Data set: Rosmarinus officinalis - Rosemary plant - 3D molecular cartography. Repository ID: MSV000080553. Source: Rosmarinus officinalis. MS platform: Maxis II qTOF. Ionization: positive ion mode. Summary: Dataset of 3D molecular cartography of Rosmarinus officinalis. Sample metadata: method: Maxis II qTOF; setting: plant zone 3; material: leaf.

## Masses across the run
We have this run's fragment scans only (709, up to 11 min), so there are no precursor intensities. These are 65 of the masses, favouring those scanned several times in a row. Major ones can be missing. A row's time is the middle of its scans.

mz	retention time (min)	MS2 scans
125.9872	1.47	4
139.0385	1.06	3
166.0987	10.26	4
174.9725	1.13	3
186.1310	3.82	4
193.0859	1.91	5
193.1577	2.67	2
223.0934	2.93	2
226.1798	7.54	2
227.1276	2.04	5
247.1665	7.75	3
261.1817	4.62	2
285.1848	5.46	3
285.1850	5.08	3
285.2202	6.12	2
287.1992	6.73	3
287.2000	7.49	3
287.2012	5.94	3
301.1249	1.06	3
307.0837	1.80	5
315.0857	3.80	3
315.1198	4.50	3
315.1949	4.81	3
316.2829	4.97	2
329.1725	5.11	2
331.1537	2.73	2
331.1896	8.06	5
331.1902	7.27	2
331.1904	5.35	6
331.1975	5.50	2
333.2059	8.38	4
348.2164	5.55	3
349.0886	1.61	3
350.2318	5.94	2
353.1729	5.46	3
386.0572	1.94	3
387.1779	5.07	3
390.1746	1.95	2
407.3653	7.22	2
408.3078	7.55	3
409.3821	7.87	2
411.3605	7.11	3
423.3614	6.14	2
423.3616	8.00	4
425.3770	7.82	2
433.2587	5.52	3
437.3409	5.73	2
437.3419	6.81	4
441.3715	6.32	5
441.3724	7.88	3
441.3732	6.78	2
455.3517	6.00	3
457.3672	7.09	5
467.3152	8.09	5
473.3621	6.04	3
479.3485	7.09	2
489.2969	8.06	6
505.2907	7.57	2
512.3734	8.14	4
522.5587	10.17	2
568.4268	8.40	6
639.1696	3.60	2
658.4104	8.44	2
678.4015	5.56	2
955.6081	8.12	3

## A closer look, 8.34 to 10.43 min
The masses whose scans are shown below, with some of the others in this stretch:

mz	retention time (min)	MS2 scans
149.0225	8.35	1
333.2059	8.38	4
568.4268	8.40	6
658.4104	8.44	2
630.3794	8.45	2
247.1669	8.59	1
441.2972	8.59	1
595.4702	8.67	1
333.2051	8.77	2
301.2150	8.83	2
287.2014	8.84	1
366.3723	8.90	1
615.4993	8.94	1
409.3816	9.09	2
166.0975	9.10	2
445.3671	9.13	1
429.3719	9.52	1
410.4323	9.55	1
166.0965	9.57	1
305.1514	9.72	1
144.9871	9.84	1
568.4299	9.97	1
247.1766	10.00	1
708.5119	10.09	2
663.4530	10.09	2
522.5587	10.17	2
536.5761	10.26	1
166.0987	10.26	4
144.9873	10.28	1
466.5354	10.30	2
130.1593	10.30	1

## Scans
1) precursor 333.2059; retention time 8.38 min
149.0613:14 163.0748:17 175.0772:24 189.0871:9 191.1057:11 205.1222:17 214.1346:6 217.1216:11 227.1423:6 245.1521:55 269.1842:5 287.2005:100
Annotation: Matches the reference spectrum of Carnosic acid. Formula C20H28O4, ion [M+H]+, structure CC(C)c1cc2c(c(O)c1O)C1(C(=O)O)CCCC(C)(C)C1CC2. A positional isomer or stereoisomer could give the same spectrum.
Fragment ions:
- 287.2005 = C19H27O2+ loss of CH2O2
- 245.1521 = C16H21O2+ loss of C4H8O2
- 217.1216 = C14H17O2+ loss of C6H12O2
- 205.1222 = C13H17O2+ loss of C7H12O2
- 191.1057 = C12H15O2+ loss of C8H14O2
- 163.0748 = C10H11O2+ loss of C10H18O2

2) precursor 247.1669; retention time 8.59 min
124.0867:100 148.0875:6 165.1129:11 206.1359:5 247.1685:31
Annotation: Tentative composition C12H19N6+.
Fragment ions:
- 247.1685 = C12H19N6+ precursor
- 165.1129 = C8H13N4+ loss of C4H6N2
- 148.0875 = C8H10N3+ loss of C4H9N3
- 124.0867 = C6H10N3+ loss of C6H9N3

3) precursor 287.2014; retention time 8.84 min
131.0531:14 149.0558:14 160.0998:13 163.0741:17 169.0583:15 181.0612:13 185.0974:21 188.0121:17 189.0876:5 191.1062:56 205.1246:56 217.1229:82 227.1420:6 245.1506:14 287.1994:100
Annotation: Ion formula C19H27O2+; adduct and structure open. This scan alone may not settle the call.

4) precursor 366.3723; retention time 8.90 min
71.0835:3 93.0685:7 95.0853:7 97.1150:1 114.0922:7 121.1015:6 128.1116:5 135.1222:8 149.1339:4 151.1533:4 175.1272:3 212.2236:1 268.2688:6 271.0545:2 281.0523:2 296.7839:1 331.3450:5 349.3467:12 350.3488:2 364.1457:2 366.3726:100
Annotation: Ion formula C24H48NO+; adduct and structure open.

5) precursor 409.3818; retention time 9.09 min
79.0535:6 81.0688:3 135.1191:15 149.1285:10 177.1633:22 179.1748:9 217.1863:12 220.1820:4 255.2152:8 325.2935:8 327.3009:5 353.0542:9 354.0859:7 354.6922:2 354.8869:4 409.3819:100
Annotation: Small ions: 81.0688 C6H9+, 79.0535 C6H7+.

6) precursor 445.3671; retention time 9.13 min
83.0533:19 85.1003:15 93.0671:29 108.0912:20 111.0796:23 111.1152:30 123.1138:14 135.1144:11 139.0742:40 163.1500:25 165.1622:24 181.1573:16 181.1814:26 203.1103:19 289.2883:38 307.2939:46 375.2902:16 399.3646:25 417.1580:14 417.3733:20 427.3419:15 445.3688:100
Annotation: Tentative composition C29H49O3+. This scan alone may not settle the call.

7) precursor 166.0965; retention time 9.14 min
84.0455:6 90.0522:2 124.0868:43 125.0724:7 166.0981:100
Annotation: Likely formula C8H11N3O ([M+H]+, ion C8H12N3O+). This scan alone may not settle the call.
Fragment ions:
- 166.0981 = C8H12N3O+ precursor
- 124.0868 = C6H10N3+ loss of C2H2O

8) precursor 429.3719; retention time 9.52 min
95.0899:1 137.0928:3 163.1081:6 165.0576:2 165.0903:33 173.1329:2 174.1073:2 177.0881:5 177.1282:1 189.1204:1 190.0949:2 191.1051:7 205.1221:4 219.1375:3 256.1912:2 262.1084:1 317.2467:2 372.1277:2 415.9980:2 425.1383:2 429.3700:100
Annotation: Ion formula C29H49O2+; adduct and structure open. This scan alone may not settle the call.
Fragment ions:
- 429.3700 = C29H49O2+ precursor
- 317.2467 = C21H33O2+ loss of C8H16
- 219.1375 = C14H19O2+
- 205.1221 = C13H17O2+
- 191.1051 = C12H15O2+
- 173.1329 = C13H17+
- 165.0903 = C10H13O2+

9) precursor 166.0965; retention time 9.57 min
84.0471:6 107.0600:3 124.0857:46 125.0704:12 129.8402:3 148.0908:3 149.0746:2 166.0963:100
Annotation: Likely formula C8H11N3O ([M+H]+, ion C8H12N3O+).
Fragment ions:
- 166.0963 = C8H12N3O+ precursor
- 125.0704 = C6H9N2O+ loss of C2H3N
- 124.0857 = C6H10N3+ loss of C2H2O
- 107.0600 = C6H7N2+ loss of C2H5NO
Candidates for C8H11N3O [M+H]+, with the chance of each:
- CC(=O)Nc1ccc(C)c(N)n1 (in silico): 0.08
- CC(=O)Nc1cc(C)cc(N)n1 (in silico): 0.04
- CC(=O)Nc1nc(N)ccc1C (in silico): 0.03
- other: 0.85

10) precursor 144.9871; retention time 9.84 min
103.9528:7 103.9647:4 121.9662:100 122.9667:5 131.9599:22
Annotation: Reads as inorganic or metal-containing ion.

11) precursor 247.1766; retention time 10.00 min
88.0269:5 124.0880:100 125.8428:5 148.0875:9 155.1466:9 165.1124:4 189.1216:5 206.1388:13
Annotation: Tentative formulas, best first: C10H23N4O3+, score 0.09.

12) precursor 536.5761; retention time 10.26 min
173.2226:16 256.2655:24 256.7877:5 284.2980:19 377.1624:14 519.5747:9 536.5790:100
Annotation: Tentative composition C36H74NO+.

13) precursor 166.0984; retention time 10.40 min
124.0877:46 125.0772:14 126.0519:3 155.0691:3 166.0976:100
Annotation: Tentative composition C8H12N3O+. This scan alone may not settle the call.

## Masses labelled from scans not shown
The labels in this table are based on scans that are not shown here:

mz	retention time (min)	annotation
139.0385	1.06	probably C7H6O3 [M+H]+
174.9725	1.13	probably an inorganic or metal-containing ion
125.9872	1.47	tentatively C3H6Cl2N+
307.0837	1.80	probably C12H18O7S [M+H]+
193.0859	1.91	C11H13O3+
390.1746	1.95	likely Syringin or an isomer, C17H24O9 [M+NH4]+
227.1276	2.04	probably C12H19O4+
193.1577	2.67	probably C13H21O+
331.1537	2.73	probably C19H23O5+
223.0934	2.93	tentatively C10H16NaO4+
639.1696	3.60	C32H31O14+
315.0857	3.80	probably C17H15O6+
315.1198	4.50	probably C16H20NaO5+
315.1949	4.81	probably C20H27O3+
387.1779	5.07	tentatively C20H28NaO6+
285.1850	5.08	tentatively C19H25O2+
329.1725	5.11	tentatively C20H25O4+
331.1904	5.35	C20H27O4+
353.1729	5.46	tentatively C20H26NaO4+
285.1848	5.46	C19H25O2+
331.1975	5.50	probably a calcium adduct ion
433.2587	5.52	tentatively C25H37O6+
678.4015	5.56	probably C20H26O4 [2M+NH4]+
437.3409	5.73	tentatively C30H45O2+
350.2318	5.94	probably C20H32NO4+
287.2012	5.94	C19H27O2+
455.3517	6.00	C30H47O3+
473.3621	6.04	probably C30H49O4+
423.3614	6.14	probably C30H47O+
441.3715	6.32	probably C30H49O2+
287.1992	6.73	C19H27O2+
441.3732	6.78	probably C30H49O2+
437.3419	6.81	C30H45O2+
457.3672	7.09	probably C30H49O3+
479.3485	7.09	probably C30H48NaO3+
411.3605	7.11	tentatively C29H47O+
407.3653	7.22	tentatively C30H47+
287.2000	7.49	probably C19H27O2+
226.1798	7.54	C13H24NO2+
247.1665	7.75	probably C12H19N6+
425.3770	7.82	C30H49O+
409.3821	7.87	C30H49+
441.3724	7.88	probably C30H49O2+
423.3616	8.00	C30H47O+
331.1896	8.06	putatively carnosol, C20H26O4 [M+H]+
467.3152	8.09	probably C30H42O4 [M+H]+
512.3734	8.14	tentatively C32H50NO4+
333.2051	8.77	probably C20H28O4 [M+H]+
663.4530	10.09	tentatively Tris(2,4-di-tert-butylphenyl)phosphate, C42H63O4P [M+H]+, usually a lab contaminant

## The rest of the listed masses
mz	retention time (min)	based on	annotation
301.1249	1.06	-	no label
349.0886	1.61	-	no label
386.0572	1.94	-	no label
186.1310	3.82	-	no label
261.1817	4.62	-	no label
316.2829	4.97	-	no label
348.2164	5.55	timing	probably [M+NH4]+ of the molecule that gives 678.4015 (C20H26O4)
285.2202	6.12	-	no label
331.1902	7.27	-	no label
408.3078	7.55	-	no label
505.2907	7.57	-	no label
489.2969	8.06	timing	probably [M+Na]+ of the molecule that gives 467.3152 (C30H42O4)
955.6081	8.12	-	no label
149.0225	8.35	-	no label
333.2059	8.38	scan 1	putatively Carnosic acid, C20H28O4 [M+H]+
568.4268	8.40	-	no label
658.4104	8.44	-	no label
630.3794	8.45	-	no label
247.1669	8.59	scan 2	tentatively C12H19N6+
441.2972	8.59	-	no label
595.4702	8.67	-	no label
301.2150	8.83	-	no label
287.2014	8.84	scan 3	probably C19H27O2+
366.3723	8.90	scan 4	probably C24H48NO+
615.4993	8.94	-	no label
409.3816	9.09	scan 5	no label
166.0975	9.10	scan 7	probably C8H11N3O [M+H]+
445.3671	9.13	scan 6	tentatively C29H49O3+
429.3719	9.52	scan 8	probably C29H49O2+
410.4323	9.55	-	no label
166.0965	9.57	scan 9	probably C8H11N3O [M+H]+
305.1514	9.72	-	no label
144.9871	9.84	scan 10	probably an inorganic or metal-containing ion
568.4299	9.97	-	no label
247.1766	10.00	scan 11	no label
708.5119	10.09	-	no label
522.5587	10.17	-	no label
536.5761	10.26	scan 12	tentatively C36H74NO+
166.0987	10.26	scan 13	tentatively C8H12N3O+
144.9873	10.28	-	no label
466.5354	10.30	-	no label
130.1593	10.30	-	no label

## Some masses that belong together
- At 5.56 min, 2 masses probably come from one molecule, C20H26O4: 678.4015 [2M+NH4]+ and 348.2164 [M+NH4]+.
- At 8.09 min, 2 masses probably come from one molecule, C30H42O4: 467.3152 [M+H]+ and 489.2969 [M+Na]+.